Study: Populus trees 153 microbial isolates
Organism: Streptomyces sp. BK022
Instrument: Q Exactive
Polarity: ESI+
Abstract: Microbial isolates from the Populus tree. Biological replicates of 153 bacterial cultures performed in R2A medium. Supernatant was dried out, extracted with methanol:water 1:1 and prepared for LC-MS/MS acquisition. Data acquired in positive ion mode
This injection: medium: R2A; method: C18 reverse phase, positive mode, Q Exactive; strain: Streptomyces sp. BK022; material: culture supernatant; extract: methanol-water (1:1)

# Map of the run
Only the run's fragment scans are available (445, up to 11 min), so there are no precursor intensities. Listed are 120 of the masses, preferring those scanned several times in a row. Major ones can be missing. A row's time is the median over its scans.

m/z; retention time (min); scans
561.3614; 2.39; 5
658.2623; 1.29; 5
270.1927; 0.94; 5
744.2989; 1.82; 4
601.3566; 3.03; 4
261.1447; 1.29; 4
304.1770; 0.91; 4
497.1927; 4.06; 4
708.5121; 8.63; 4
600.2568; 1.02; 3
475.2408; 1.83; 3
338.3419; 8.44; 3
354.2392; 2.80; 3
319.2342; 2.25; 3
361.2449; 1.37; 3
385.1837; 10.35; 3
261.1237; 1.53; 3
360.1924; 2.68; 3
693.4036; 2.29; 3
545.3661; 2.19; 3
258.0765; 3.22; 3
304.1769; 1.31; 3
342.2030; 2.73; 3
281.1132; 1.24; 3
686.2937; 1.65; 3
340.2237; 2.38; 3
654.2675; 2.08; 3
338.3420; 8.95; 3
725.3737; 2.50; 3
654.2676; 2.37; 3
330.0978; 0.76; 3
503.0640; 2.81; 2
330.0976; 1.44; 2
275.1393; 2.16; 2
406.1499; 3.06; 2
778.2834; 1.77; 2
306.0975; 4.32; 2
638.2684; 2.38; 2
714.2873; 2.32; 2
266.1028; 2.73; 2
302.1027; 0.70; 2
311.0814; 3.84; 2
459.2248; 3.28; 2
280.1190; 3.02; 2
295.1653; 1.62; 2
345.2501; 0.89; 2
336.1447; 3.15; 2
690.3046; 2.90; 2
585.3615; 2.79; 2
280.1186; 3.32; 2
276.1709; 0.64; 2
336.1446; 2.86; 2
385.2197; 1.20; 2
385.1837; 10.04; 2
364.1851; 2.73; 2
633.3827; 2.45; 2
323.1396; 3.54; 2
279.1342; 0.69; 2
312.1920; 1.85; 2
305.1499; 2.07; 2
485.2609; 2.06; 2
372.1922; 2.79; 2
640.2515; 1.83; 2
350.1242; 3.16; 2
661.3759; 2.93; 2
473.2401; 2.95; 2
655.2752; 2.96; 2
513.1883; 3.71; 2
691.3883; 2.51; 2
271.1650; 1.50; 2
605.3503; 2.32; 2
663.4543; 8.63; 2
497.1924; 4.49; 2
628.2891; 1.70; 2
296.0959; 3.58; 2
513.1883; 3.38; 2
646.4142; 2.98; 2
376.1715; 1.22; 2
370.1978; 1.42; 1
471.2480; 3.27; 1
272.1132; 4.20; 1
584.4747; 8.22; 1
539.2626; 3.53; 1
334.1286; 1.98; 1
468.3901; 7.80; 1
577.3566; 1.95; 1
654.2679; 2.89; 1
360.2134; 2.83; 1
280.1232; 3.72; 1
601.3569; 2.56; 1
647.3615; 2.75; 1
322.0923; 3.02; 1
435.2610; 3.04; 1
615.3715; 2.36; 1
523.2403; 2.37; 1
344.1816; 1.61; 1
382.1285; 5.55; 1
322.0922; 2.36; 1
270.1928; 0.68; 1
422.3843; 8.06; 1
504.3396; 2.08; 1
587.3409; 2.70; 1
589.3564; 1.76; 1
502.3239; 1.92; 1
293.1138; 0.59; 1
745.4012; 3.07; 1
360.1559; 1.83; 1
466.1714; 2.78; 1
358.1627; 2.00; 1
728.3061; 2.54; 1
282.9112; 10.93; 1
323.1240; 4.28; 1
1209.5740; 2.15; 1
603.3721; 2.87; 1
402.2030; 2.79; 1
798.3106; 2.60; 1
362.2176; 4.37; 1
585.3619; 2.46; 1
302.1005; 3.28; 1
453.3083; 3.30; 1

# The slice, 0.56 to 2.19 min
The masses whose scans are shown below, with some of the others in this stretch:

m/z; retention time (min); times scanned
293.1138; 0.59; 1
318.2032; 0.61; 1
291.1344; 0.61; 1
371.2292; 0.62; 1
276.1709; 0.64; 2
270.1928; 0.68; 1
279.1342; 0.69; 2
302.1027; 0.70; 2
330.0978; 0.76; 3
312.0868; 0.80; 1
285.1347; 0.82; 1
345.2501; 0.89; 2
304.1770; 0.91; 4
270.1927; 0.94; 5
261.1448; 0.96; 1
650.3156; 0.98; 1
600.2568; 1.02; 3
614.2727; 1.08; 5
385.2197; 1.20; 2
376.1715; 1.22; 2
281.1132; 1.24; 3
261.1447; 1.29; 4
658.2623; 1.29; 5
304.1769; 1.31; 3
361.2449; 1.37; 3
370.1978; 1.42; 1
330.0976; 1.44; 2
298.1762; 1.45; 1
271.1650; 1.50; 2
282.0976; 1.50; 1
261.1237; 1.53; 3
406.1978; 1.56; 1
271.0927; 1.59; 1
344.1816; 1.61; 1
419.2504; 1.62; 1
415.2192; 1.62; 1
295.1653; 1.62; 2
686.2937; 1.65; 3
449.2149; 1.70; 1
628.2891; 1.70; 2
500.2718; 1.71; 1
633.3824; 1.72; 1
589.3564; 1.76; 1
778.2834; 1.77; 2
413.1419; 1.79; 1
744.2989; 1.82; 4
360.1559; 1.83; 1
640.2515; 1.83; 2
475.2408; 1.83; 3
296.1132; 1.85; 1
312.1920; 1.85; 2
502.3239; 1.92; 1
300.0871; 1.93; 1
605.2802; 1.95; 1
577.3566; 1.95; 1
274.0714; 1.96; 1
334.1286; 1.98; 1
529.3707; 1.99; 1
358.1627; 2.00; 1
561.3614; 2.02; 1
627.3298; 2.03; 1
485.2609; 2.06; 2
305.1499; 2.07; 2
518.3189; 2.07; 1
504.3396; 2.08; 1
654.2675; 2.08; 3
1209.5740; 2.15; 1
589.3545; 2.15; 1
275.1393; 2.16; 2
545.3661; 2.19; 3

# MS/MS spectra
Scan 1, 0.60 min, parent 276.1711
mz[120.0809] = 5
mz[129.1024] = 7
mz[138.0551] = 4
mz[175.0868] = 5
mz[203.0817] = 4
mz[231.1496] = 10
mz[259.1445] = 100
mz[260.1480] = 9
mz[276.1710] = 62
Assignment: Ion C15H22N3O2+, likely [M+H]+ of C15H21N3O2; structure open. Class: Carboxylic acids and derivatives.
Chance of each structure for C15H21N3O2 [M+H]+: 39% 3-(4-aminobutyl)-6-benzylpiperazine-2,5-dione, NCCCCC1NC(=O)C(Cc2ccccc2)NC1=O; 61% other
Peak formulas, by exact mass: 120.0809 = C8H10N+; 129.1024 = C6H13N2O+; 138.0551 = C7H8NO2+; 175.0868 = C10H11N2O+; 203.0817 = C11H11N2O2+ (C4H11N lost); 231.1496 = C14H19N2O+ (CH3NO lost); 259.1445 = C15H19N2O2+ (NH3 lost); 276.1710 = C15H22N3O2+ precursor

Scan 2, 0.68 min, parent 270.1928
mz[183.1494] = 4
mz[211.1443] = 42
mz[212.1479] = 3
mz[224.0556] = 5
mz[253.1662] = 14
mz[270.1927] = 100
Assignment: Ion C12H24N5O2+, likely [M+H]+ of C12H23N5O2; structure open.
Chance of each structure for C12H23N5O2 [M+H]+: 43% cyclo(L-Leu-Arg), CC(C)CC1NC(=O)C(CCCNC(=N)N)NC1=O; 4% CCC(C)C1NC(=O)C(CCCNC(=N)N)NC1=O (in silico); 53% other
Peak formulas, by exact mass: 183.1494 = C10H19N2O+ (C2H5N3O lost); 211.1443 = C11H19N2O2+ (CH5N3 lost); 253.1662 = C12H21N4O2+ (NH3 lost); 270.1927 = C12H24N5O2+ precursor

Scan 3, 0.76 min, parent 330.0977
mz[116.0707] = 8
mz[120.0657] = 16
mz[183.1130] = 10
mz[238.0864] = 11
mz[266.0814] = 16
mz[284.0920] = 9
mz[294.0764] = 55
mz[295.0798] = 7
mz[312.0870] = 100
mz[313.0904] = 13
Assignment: Ion C17H16NO6+, likely [M+H]+ of C17H15NO6; structure open.
Peak formulas, by exact mass: 116.0707 = C5H10NO2+; 238.0864 = C15H12NO2+ (C2H4O4 lost); 266.0814 = C16H12NO3+ (CH2O2 + H2O lost); 284.0920 = C16H14NO4+ (CH2O2 lost); 294.0764 = C17H12NO4+ (2 H2O lost); 312.0870 = C17H14NO5+ (H2O lost)

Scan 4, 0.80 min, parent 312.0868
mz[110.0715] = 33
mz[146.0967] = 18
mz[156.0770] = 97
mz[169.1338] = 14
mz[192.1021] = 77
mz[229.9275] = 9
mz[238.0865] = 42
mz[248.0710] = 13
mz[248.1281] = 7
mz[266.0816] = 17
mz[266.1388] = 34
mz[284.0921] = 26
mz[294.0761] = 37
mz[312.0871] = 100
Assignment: Appears at about the same time as scan 3, and the two masses fit one molecule, C17H15NO6, as [M+H]+ there and [M+H-H2O]+ here. So this ion is probably C17H14NO5+.

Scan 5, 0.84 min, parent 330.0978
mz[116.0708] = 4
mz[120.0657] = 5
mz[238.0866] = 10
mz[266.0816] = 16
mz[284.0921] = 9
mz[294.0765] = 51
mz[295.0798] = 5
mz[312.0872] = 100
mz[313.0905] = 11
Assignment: Ion C17H16NO6+, likely [M+H]+ of C17H15NO6; structure open.
Peak formulas, by exact mass: 116.0708 = C5H10NO2+; 238.0866 = C15H12NO2+ (C2H4O4 lost); 266.0816 = C16H12NO3+ (CH2O2 + H2O lost); 284.0921 = C16H14NO4+ (CH2O2 lost); 294.0765 = C17H12NO4+ (2 H2O lost); 312.0872 = C17H14NO5+ (H2O lost)

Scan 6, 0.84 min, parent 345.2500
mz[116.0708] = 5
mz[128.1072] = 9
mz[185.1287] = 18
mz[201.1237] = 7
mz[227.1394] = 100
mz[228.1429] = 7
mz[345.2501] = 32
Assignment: Ion C16H33N4O4+, likely [M+H]+ of C16H32N4O4; structure open.
Chance of each structure for C16H32N4O4 [M+H]+: 19% CC(=O)NCCCCCNC(=O)CCC(=O)N(O)CCCCCN (in silico); 81% other
Peak formulas, by exact mass: 116.0708 = C5H10NO2+; 128.1072 = C7H14NO+; 185.1287 = C9H17N2O2+; 201.1237 = C9H17N2O3+; 227.1394 = C11H19N2O3+; 345.2501 = C16H33N4O4+ precursor

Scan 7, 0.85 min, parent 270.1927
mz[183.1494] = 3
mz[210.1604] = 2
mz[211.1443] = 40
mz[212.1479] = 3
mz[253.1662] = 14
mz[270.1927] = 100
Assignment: Ion C12H24N5O2+, likely [M+H]+ of C12H23N5O2; structure open. Class: Carboxylic acids and derivatives.
Chance of each structure for C12H23N5O2 [M+H]+: 43% cyclo(L-Leu-Arg), CC(C)CC1NC(=O)C(CCCNC(=N)N)NC1=O; 4% CCC(C)C1NC(=O)C(CCCNC(=N)N)NC1=O (in silico); 53% other
Peak formulas, by exact mass: 183.1494 = C10H19N2O+ (C2H5N3O lost); 210.1604 = C11H20N3O+ (CH4N2O lost); 211.1443 = C11H19N2O2+ (CH5N3 lost); 253.1662 = C12H21N4O2+ (NH3 lost); 270.1927 = C12H24N5O2+ precursor

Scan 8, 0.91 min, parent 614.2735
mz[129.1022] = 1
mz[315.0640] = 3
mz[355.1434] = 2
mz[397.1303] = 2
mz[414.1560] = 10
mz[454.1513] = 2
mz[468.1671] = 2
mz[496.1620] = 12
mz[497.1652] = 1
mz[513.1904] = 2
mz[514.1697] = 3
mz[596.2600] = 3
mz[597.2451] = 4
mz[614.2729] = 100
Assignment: Formula only (level 4): C33H36FN7O2S, [M+H]+.
Peak formulas, by exact mass: 129.1022 = C6H13N2O+; 397.1303 = C26H20FNS+•; 414.1560 = C26H23FN2S+•; 513.1904 = C30H28FN3O2S+•; 514.1697 = C28H25FN5O2S+; 596.2600 = C33H35FN7OS+ (H2O lost); 597.2451 = C33H34FN6O2S+ (NH3 lost); 614.2729 = C33H37FN7O2S+ precursor

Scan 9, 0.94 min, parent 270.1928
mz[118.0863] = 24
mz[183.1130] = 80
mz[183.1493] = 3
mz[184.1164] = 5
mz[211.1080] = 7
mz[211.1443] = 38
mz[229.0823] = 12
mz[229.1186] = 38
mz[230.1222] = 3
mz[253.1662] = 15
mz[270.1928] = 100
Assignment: Ion C12H24N5O2+, likely [M+H]+ of C12H23N5O2; structure open. Class: Carboxylic acids and derivatives.
Chance of each structure for C12H23N5O2 [M+H]+: 50% cyclo(L-Leu-Arg), CC(C)CC1NC(=O)C(CCCNC(=N)N)NC1=O; 6% CCC(C)C1NC(=O)C(CCCNC(=N)N)NC1=O (in silico); 44% other
Peak formulas, by exact mass: 118.0863 = C5H12NO2+; 183.1130 = C9H15N2O2+ (C3H9N3 lost); 183.1493 = C10H19N2O+ (C2H5N3O lost); 211.1443 = C11H19N2O2+ (CH5N3 lost); 253.1662 = C12H21N4O2+ (NH3 lost); 270.1928 = C12H24N5O2+ precursor

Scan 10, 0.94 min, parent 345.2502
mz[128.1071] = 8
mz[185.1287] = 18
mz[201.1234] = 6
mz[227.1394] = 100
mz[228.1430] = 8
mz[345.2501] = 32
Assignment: Ion C16H33N4O4+, likely [M+H]+ of C16H32N4O4; structure open.
Chance of each structure for C16H32N4O4 [M+H]+: 19% CC(=O)NCCCCCNC(=O)CCC(=O)N(O)CCCCCN (in silico); 81% other
Peak formulas, by exact mass: 128.1071 = C7H14NO+; 185.1287 = C9H17N2O2+; 201.1234 = C9H17N2O3+; 227.1394 = C11H19N2O3+; 345.2501 = C16H33N4O4+ precursor

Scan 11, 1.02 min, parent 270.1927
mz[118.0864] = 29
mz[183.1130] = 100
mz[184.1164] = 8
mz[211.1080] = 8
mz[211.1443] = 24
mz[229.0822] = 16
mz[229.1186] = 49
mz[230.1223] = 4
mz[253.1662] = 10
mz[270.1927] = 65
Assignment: Ion C12H24N5O2+, likely [M+H]+ of C12H23N5O2; structure open. Class: Carboxylic acids and derivatives.
Chance of each structure for C12H23N5O2 [M+H]+: 50% cyclo(L-Leu-Arg), CC(C)CC1NC(=O)C(CCCNC(=N)N)NC1=O; 6% CCC(C)C1NC(=O)C(CCCNC(=N)N)NC1=O (in silico); 44% other
Peak formulas, by exact mass: 118.0864 = C5H12NO2+; 183.1130 = C9H15N2O2+ (C3H9N3 lost); 211.1443 = C11H19N2O2+ (CH5N3 lost); 253.1662 = C12H21N4O2+ (NH3 lost); 270.1927 = C12H24N5O2+ precursor

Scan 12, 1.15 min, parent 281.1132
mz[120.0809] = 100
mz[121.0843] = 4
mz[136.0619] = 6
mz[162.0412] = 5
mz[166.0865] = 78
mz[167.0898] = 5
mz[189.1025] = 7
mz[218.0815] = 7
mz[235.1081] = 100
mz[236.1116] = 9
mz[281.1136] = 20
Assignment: Formula C13H16N2O5, ion [M+H]+. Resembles Asp-Phe (C(=O)(O)C(Cc1ccccc1)NC(=O)C(N)CC(=O)O) but not peak for peak; possibly an isomer.
Peak formulas, by exact mass: 120.0809 = C8H10N+; 166.0865 = C9H12NO2+; 235.1081 = C12H15N2O3+ (CH2O2 lost); 281.1136 = C13H17N2O5+ precursor

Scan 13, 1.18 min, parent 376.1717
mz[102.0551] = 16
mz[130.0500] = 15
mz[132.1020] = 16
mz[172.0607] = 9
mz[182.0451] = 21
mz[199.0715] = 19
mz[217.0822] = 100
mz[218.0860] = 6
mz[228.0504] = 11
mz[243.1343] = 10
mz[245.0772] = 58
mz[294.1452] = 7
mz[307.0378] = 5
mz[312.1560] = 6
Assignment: Ion C15H26N3O8+, likely [M+H]+ of C15H25N3O8; structure open.
Peak formulas, by exact mass: 102.0551 = C4H8NO2+; 130.0500 = C5H8NO3+; 132.1020 = C6H14NO2+; 172.0607 = C7H10NO4+; 182.0451 = C8H8NO4+; 199.0715 = C8H11N2O4+; 217.0822 = C8H13N2O5+; 228.0504 = C9H10NO6+; 243.1343 = C11H19N2O4+; 245.0772 = C9H13N2O6+; 294.1452 = C14H20N3O4+; 312.1560 = C14H22N3O5+ (CH2O2 + H2O lost)

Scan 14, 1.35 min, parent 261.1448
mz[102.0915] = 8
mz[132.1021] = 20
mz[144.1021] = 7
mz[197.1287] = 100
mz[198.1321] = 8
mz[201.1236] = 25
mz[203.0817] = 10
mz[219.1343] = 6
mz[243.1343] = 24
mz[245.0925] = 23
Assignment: The ion is C11H21N2O5+.
Peak formulas, by exact mass: 102.0915 = C5H12NO+; 132.1021 = C6H14NO2+; 144.1021 = C7H14NO2+; 197.1287 = C10H17N2O2+ (CH2O2 + H2O lost); 201.1236 = C9H17N2O3+ (C2H4O2 lost); 219.1343 = C9H19N2O4+ (C2H2O lost); 243.1343 = C11H19N2O4+ (H2O lost)

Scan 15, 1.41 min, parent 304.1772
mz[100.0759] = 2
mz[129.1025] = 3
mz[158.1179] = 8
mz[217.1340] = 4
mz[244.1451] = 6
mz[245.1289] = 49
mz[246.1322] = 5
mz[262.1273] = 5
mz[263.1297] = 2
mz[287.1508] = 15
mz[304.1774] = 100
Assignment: Ion C15H22N5O2+, likely [M+H]+ of C15H21N5O2; structure open.
Chance of each structure for C15H21N5O2 [M+H]+: 43% N=C(N)NCCCC1NC(=O)C(Cc2ccccc2)NC1=O; 57% other
Peak formulas, by exact mass: 100.0759 = C5H10NO+; 129.1025 = C6H13N2O+; 158.1179 = C8H16NO2+; 217.1340 = C13H17N2O+ (C2H5N3O lost); 244.1451 = C14H18N3O+ (CH4N2O lost); 245.1289 = C14H17N2O2+ (CH5N3 lost); 287.1508 = C15H19N4O2+ (NH3 lost); 304.1774 = C15H22N5O2+ precursor

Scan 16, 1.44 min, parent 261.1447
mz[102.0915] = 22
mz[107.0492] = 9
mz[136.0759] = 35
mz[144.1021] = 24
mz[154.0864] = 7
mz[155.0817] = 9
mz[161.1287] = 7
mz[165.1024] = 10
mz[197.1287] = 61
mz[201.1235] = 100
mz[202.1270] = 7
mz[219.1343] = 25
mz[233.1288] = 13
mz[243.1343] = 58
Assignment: Ion C11H21N2O5+, likely [M+H]+ of C11H20N2O5; structure open.
Chance of each structure for C11H20N2O5 [M+H]+: 20% CC(=O)N(O)CCCCCNC(=O)CCC(=O)O (in silico); 80% other
Peak formulas, by exact mass: 102.0915 = C5H12NO+; 107.0492 = C7H7O+; 136.0759 = C8H10NO+; 144.1021 = C7H14NO2+; 154.0864 = C8H12NO2+; 155.0817 = C7H11N2O2+; 161.1287 = C7H17N2O2+; 165.1024 = C9H13N2O+; 197.1287 = C10H17N2O2+ (CH2O2 + H2O lost); 201.1235 = C9H17N2O3+ (C2H4O2 lost); 219.1343 = C9H19N2O4+ (C2H2O lost); 243.1343 = C11H19N2O4+ (H2O lost)

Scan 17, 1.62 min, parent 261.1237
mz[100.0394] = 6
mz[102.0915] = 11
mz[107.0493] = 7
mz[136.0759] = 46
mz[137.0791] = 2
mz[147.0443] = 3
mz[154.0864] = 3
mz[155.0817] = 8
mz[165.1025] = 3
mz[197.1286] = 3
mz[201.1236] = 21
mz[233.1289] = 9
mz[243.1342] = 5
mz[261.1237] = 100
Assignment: The ion is C14H17N2O3+. Class: Carboxylic acids and derivatives.
Peak formulas, by exact mass: 100.0394 = C4H6NO2+; 102.0915 = C5H12NO+; 107.0493 = C7H7O+; 136.0759 = C8H10NO+; 147.0443 = C9H7O2+; 154.0864 = C8H12NO2+; 155.0817 = C7H11N2O2+; 165.1025 = C9H13N2O+ (C5H4O2 lost); 233.1289 = C13H17N2O2+ (CO lost); 261.1237 = C14H17N2O3+ precursor

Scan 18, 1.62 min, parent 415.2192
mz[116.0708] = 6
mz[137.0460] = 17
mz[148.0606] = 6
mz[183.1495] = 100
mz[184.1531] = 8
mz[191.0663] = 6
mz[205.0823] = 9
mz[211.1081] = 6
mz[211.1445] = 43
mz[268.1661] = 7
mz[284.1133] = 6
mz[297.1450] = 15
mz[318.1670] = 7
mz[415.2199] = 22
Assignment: Ion C18H31N4O7+, likely [M+H]+ of C18H30N4O7; structure open.
Peak formulas, by exact mass: 116.0708 = C5H10NO2+; 137.0460 = C5H5N4O+; 148.0606 = C5H10NO4+; 183.1495 = C10H19N2O+; 191.0663 = C6H11N2O5+; 205.0823 = C7H13N2O5+; 211.1081 = C10H15N2O3+; 211.1445 = C11H19N2O2+; 268.1661 = C13H22N3O3+; 284.1133 = C13H18NO6+; 297.1450 = C14H21N2O5+; 318.1670 = C13H24N3O6+ (C5H7NO lost); 415.2199 = C18H31N4O7+ precursor

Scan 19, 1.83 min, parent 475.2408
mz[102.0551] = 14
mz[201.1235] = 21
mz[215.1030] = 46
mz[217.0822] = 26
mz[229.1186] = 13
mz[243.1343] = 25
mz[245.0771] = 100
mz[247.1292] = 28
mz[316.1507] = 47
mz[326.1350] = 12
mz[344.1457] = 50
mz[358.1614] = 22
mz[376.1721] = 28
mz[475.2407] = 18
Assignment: Ion C20H35N4O9+, likely [M+H]+ of C20H34N4O9; structure open.
Peak formulas, by exact mass: 102.0551 = C4H8NO2+; 201.1235 = C9H17N2O3+; 215.1030 = C9H15N2O4+; 217.0822 = C8H13N2O5+; 229.1186 = C10H17N2O4+; 243.1343 = C11H19N2O4+; 245.0771 = C9H13N2O6+; 247.1292 = C10H19N2O5+; 316.1507 = C13H22N3O6+; 326.1350 = C14H20N3O6+; 344.1457 = C14H22N3O7+; 358.1614 = C15H24N3O7+; 376.1721 = C15H26N3O8+ (C5H9NO lost); 475.2407 = C20H35N4O9+ precursor

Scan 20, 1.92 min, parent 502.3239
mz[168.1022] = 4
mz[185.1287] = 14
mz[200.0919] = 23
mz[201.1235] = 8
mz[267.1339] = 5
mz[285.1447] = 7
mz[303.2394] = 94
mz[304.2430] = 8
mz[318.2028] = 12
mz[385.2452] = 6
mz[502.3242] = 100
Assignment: Ion C23H44N5O7+, likely [M+H]+ of C23H43N5O7; structure open.
Peak formulas, by exact mass: 168.1022 = C9H14NO2+; 185.1287 = C9H17N2O2+; 200.0919 = C9H14NO4+; 201.1235 = C9H17N2O3+; 267.1339 = C13H19N2O4+; 285.1447 = C13H21N2O5+; 303.2394 = C14H31N4O3+; 318.2028 = C14H28N3O5+; 385.2452 = C18H33N4O5+; 502.3242 = C23H44N5O7+ precursor

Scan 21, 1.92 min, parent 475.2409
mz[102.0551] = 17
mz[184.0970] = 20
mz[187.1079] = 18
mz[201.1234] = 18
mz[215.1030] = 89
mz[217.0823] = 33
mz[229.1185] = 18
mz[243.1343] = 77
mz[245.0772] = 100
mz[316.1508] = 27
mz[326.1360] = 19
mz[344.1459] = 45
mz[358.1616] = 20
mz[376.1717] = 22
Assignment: Ion C20H35N4O9+, likely [M+H]+ of C20H34N4O9; structure open.
Peak formulas, by exact mass: 102.0551 = C4H8NO2+; 184.0970 = C9H14NO3+; 187.1079 = C8H15N2O3+; 201.1234 = C9H17N2O3+; 215.1030 = C9H15N2O4+; 217.0823 = C8H13N2O5+; 229.1185 = C10H17N2O4+; 243.1343 = C11H19N2O4+; 245.0772 = C9H13N2O6+; 316.1508 = C13H22N3O6+; 326.1360 = C14H20N3O6+; 344.1459 = C14H22N3O7+; 358.1616 = C15H24N3O7+; 376.1717 = C15H26N3O8+ (C5H9NO lost)

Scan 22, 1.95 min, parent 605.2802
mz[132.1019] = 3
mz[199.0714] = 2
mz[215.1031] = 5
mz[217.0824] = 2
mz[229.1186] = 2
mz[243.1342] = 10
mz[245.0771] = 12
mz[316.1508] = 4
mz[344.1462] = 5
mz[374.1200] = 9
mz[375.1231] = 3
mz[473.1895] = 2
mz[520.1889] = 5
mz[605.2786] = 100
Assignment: By mass alone: 132.1019 C6H14NO2+.

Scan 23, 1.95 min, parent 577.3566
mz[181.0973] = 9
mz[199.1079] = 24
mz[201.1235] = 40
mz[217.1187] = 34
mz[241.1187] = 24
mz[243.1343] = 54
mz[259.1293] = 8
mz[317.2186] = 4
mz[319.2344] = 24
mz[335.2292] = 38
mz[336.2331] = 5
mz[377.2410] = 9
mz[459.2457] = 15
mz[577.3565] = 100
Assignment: Ion C25H49N6O9+, likely [M+H]+ of C25H48N6O9; structure open.
Peak formulas, by exact mass: 181.0973 = C9H13N2O2+; 199.1079 = C9H15N2O3+; 201.1235 = C9H17N2O3+; 217.1187 = C9H17N2O4+; 241.1187 = C11H17N2O4+; 243.1343 = C11H19N2O4+; 259.1293 = C11H19N2O5+; 317.2186 = C14H29N4O4+; 319.2344 = C14H31N4O4+; 335.2292 = C14H31N4O5+; 377.2410 = C16H33N4O6+; 459.2457 = C20H35N4O8+; 577.3565 = C25H49N6O9+ precursor

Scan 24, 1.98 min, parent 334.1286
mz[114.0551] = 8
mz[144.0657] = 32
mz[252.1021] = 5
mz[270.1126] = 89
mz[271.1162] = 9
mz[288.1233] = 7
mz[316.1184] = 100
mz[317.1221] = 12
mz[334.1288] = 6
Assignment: Ion C17H20NO6+, likely [M+H]+ of C17H19NO6; structure open.
Peak formulas, by exact mass: 114.0551 = C5H8NO2+; 144.0657 = C6H10NO3+; 252.1021 = C16H14NO2+; 270.1126 = C16H16NO3+ (CH2O2 + H2O lost); 288.1233 = C16H18NO4+ (CH2O2 lost); 316.1184 = C17H18NO5+ (H2O lost); 334.1288 = C17H20NO6+ precursor

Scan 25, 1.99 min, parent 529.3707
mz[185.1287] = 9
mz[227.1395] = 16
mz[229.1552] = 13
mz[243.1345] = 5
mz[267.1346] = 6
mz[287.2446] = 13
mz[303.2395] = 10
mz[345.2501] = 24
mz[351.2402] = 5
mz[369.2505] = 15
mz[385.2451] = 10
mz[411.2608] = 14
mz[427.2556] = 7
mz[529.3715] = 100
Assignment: Ion C25H49N6O6+, likely [M+H]+ of C25H48N6O6; structure open.
Chance of each structure for C25H48N6O6 [M+H]+: 5% CC(=O)NCCCCCNC(=O)CCC(=O)NCCCCCNC(=O)CCC(=O)N(O)CCCCCN (in silico); 4% CC(=O)NCCCCCNC(=O)CCC(=O)N(O)CCCCCNC(=O)CCC(=O)NCCCCCN (in silico); 3% CC(=O)NCCCCCNC(=O)CCC(=O)NCCCCCNC(=O)CCC(=O)NCCCCCNO; 88% other
Peak formulas, by exact mass: 185.1287 = C9H17N2O2+; 227.1395 = C11H19N2O3+; 229.1552 = C11H21N2O3+; 243.1345 = C11H19N2O4+; 287.2446 = C14H31N4O2+; 303.2395 = C14H31N4O3+; 345.2501 = C16H33N4O4+; 351.2402 = C18H31N4O3+; 369.2505 = C18H33N4O4+; 385.2451 = C18H33N4O5+; 411.2608 = C20H35N4O5+; 427.2556 = C20H35N4O6+; 529.3715 = C25H49N6O6+ precursor

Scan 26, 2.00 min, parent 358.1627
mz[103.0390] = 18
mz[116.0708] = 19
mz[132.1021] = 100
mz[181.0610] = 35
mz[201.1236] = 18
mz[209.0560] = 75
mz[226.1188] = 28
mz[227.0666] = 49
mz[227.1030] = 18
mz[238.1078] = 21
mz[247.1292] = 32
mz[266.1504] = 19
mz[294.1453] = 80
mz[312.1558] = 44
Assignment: Ion C15H24N3O7+, likely [M+H]+ of C15H23N3O7; structure open.
Peak formulas, by exact mass: 103.0390 = C4H7O3+; 116.0708 = C5H10NO2+; 132.1021 = C6H14NO2+; 181.0610 = C8H9N2O3+; 201.1236 = C9H17N2O3+; 209.0560 = C9H9N2O4+; 226.1188 = C10H16N3O3+; 227.0666 = C9H11N2O5+; 227.1030 = C10H15N2O4+; 238.1078 = C12H16NO4+; 247.1292 = C10H19N2O5+; 266.1504 = C13H20N3O3+ (C2H4O4 lost); 294.1453 = C14H20N3O4+ (CH2O2 + H2O lost); 312.1558 = C14H22N3O5+ (CH2O2 lost)

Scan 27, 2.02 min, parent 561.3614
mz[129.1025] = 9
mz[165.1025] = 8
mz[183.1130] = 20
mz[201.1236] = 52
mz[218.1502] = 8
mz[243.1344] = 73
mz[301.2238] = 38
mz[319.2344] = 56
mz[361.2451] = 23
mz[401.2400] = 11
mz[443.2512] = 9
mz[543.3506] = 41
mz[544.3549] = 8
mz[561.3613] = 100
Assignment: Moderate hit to deferoxamine, CC(=O)N(O)CCCCCNC(=O)CCC(=O)N(O)CCCCCNC(=O)CCC(=O)N(O)CCCCCN; C25H48N6O8 as [M+H]+. The formula is firmer than the structure.
Peak formulas, by exact mass: 165.1025 = C9H13N2O+; 183.1130 = C9H15N2O2+; 201.1236 = C9H17N2O3+; 243.1344 = C11H19N2O4+; 319.2344 = C14H31N4O4+; 361.2451 = C16H33N4O5+; 401.2400 = C18H33N4O6+; 443.2512 = C20H35N4O7+; 561.3613 = C25H49N6O8+ precursor

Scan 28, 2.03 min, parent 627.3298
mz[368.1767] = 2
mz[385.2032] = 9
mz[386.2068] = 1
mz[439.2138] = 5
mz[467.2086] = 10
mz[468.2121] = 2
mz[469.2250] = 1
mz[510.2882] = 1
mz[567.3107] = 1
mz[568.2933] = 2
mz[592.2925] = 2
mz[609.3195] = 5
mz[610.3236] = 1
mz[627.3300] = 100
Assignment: Mass differences fit H2O to 609.3195, H2O + NH3 to 592.2925, C2H4O2 to 567.3107.

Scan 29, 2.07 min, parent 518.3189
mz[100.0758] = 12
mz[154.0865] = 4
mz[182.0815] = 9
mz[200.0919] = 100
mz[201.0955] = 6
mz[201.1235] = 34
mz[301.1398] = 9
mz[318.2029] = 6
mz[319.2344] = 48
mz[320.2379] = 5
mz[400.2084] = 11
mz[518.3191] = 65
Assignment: Ion C23H44N5O8+, likely [M+H]+ of C23H43N5O8; structure open.
Chance of each structure for C23H43N5O8 [M+H]+: 9% NCCCCCN(O)C(=O)CCC(=O)NCCCCCN(O)C(=O)CCC(=O)NCCCCC(=O)O (in silico); 8% CC(C)C(NC(=O)CCC(=O)N(O)CCCCCNC(=O)CCC(=O)N(O)CCCCCN)C(=O)O (in silico); 83% other
Peak formulas, by exact mass: 100.0758 = C5H10NO+; 154.0865 = C8H12NO2+; 182.0815 = C9H12NO3+; 200.0919 = C9H14NO4+; 201.1235 = C9H17N2O3+; 301.1398 = C13H21N2O6+; 318.2029 = C14H28N3O5+; 319.2344 = C14H31N4O4+; 400.2084 = C18H30N3O7+; 518.3191 = C23H44N5O8+ precursor

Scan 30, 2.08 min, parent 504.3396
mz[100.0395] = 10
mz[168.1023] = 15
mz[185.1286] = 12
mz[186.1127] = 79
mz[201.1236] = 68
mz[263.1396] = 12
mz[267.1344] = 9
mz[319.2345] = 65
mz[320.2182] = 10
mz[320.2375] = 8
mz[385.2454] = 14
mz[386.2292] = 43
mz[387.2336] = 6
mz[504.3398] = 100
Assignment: Ion C23H46N5O7+, likely [M+H]+ of C23H45N5O7; structure open.
Chance of each structure for C23H45N5O7 [M+H]+: 16% NCCCCCN(O)C(=O)CCC(=O)NCCCCCN(O)C(=O)CCC(=O)NCCCCCO (in silico); 84% other
Peak formulas, by exact mass: 100.0395 = C4H6NO2+; 168.1023 = C9H14NO2+; 185.1286 = C9H17N2O2+; 186.1127 = C9H16NO3+; 201.1236 = C9H17N2O3+; 263.1396 = C14H19N2O3+; 267.1344 = C13H19N2O4+; 319.2345 = C14H31N4O4+; 320.2182 = C14H30N3O5+; 385.2454 = C18H33N4O5+; 386.2292 = C18H32N3O6+; 504.3398 = C23H46N5O7+ precursor

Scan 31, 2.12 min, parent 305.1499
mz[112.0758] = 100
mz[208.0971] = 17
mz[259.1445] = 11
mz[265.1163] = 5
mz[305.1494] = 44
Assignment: Ion C16H21N2O4+, likely [M+H]+ of C16H20N2O4; structure open.
Chance of each structure for C16H20N2O4 [M+H]+: 23% CC(=O)N1CCCC1C(=O)NC(Cc1ccccc1)C(=O)O; 4% CC(=O)NC(Cc1ccccc1)C(=O)N1CCCC1C(=O)O; 73% other
Peak formulas, by exact mass: 112.0758 = C6H10NO+; 208.0971 = C11H14NO3+ (C5H7NO lost); 259.1445 = C15H19N2O2+ (CH2O2 lost); 305.1494 = C16H21N2O4+ precursor

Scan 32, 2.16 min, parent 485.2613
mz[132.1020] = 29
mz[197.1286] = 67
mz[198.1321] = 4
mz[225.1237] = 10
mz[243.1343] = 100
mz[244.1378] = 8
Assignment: The ion is C22H37N4O8+.
Peak formulas, by exact mass: 132.1020 = C6H14NO2+; 197.1286 = C10H17N2O2+; 225.1237 = C11H17N2O3+; 243.1343 = C11H19N2O4+

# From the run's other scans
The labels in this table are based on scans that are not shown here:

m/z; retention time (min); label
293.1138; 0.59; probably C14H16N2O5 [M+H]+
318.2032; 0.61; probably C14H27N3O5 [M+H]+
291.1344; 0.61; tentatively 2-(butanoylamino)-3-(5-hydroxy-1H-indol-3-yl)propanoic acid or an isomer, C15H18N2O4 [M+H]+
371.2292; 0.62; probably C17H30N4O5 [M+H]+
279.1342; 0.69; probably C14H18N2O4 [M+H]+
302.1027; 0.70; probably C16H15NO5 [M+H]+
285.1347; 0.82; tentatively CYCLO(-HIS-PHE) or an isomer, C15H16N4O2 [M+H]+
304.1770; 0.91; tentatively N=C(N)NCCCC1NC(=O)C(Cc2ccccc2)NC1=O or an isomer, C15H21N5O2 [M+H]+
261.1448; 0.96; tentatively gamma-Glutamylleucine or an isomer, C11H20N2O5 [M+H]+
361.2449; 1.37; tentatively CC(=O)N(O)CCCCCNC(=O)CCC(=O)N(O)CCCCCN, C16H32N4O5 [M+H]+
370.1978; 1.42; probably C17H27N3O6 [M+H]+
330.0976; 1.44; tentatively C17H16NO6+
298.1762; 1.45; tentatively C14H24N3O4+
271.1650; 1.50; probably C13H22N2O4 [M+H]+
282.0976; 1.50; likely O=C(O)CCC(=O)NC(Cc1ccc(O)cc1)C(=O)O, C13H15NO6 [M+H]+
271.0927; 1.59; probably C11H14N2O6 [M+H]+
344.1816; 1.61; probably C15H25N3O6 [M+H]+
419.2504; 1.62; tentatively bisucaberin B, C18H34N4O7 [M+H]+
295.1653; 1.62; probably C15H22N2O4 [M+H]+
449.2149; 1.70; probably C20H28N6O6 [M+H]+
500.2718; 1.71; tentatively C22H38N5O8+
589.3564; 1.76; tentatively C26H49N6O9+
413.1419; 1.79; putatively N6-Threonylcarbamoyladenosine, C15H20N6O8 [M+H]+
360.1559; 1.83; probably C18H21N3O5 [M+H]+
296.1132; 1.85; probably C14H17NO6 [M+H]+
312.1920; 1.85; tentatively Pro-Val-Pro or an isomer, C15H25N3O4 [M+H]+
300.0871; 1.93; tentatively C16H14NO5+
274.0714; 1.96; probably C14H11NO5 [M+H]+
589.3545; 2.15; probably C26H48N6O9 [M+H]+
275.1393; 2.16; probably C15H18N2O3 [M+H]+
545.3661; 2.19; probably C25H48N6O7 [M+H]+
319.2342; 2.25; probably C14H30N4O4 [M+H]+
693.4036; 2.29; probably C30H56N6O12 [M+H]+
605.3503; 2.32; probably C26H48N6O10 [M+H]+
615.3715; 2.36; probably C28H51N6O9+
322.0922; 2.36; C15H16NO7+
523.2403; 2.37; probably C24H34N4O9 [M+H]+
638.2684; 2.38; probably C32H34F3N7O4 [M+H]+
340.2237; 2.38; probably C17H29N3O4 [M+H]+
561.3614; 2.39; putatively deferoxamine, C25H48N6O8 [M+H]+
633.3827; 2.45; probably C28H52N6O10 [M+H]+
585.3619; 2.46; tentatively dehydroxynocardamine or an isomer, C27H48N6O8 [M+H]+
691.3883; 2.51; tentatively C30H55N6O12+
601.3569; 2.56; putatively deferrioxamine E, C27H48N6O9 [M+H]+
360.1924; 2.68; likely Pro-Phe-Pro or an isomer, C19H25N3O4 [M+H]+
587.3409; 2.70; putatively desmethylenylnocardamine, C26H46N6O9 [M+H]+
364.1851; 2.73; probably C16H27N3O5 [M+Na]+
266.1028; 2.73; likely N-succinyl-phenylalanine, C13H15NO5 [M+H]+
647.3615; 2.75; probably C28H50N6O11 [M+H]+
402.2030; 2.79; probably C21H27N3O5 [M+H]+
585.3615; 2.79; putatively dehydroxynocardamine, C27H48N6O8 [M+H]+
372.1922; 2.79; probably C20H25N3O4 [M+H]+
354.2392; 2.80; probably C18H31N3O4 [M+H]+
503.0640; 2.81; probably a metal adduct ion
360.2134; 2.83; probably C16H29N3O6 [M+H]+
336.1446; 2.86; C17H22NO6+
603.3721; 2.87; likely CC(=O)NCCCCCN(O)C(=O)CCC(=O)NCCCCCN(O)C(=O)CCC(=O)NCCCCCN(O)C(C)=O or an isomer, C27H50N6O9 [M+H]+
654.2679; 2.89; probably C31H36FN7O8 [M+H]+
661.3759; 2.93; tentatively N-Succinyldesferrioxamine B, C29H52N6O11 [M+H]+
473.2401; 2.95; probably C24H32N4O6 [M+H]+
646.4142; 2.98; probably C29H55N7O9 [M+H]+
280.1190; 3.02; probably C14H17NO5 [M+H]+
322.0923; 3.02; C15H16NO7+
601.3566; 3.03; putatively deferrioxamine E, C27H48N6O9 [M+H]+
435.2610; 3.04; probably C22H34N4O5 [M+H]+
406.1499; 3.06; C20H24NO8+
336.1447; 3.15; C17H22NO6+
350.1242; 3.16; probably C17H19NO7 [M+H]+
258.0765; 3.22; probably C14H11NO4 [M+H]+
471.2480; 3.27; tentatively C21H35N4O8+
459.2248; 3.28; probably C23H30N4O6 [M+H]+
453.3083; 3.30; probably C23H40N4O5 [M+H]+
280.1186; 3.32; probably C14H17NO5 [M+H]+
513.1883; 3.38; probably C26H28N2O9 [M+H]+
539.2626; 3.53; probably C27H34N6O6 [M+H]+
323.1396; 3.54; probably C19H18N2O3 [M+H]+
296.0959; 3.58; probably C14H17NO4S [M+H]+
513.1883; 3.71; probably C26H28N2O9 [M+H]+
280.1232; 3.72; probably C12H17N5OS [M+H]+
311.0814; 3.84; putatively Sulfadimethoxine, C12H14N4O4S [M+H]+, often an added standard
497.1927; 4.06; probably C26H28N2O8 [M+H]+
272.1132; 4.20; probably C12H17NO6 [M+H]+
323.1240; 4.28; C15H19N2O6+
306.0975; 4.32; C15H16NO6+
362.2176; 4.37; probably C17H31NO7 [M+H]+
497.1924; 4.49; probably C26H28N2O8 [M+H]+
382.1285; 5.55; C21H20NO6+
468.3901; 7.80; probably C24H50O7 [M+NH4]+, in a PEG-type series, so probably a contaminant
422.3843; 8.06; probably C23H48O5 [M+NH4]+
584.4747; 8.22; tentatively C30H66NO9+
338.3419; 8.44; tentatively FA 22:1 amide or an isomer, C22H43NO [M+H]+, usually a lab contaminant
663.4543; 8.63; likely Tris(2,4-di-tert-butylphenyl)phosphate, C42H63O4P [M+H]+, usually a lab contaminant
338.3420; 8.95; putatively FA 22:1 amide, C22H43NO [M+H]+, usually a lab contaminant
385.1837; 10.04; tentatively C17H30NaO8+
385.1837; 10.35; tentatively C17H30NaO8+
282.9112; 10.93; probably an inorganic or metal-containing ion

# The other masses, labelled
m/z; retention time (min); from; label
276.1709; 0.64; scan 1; probably C15H21N3O2 [M+H]+
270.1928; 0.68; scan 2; probably C12H23N5O2 [M+H]+
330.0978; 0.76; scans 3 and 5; probably C17H15NO6 [M+H]+
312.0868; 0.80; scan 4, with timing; probably [M+H-H2O]+ of the molecule that gives 330.0978 (C17H15NO6)
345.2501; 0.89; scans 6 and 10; probably C16H32N4O4 [M+H]+
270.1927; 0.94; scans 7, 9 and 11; probably C12H23N5O2 [M+H]+
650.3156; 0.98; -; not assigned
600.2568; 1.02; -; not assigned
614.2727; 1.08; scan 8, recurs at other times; probably C33H36FN7O2S [M+H]+ (perhaps background, or a peak's tail)
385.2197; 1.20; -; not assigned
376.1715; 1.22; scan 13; probably C15H25N3O8 [M+H]+
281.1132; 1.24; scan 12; tentatively Asp-Phe or an isomer, C13H16N2O5 [M+H]+
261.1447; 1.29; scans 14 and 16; probably C11H20N2O5 [M+H]+
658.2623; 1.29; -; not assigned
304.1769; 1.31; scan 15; probably C15H21N5O2 [M+H]+
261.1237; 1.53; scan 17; C14H17N2O3+
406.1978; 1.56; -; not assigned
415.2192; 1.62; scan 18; probably C18H30N4O7 [M+H]+
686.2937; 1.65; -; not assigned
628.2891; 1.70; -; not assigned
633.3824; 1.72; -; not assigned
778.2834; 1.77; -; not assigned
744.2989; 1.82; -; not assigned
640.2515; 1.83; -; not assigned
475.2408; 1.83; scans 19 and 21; probably C20H34N4O9 [M+H]+
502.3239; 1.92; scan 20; probably C23H43N5O7 [M+H]+
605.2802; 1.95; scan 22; not assigned
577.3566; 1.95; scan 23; probably C25H48N6O9 [M+H]+
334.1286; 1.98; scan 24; probably C17H19NO6 [M+H]+
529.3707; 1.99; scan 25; probably C25H48N6O6 [M+H]+
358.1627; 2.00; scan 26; probably C15H23N3O7 [M+H]+
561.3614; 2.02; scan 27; tentatively deferoxamine or an isomer, C25H48N6O8 [M+H]+
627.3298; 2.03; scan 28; not assigned
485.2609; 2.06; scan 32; C22H37N4O8+
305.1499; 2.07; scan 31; probably C16H20N2O4 [M+H]+
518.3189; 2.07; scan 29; probably C23H43N5O8 [M+H]+
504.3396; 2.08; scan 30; probably C23H45N5O7 [M+H]+
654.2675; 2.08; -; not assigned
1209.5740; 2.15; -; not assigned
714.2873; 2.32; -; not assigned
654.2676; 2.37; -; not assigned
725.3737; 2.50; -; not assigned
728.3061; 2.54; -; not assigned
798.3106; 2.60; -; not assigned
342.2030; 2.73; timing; probably [M+H]+ of the molecule that gives 364.1851 (C16H27N3O5)
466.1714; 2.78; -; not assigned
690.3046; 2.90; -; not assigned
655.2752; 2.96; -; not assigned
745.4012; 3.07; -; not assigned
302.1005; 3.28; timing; probably [M+Na]+ of the molecule that gives 280.1186 (C14H17NO5)
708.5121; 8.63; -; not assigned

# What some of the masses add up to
- At 0.76 min, 2 masses probably come from one molecule, C17H15NO6: 330.0978 [M+H]+ and 312.0868 [M+H-H2O]+.
- At 2.73 min, 2 masses probably come from one molecule, C16H27N3O5: 364.1851 [M+Na]+ and 342.2030 [M+H]+.
- At 3.32 min, 2 masses probably come from one molecule, C14H17NO5: 280.1186 [M+H]+ and 302.1005 [M+Na]+.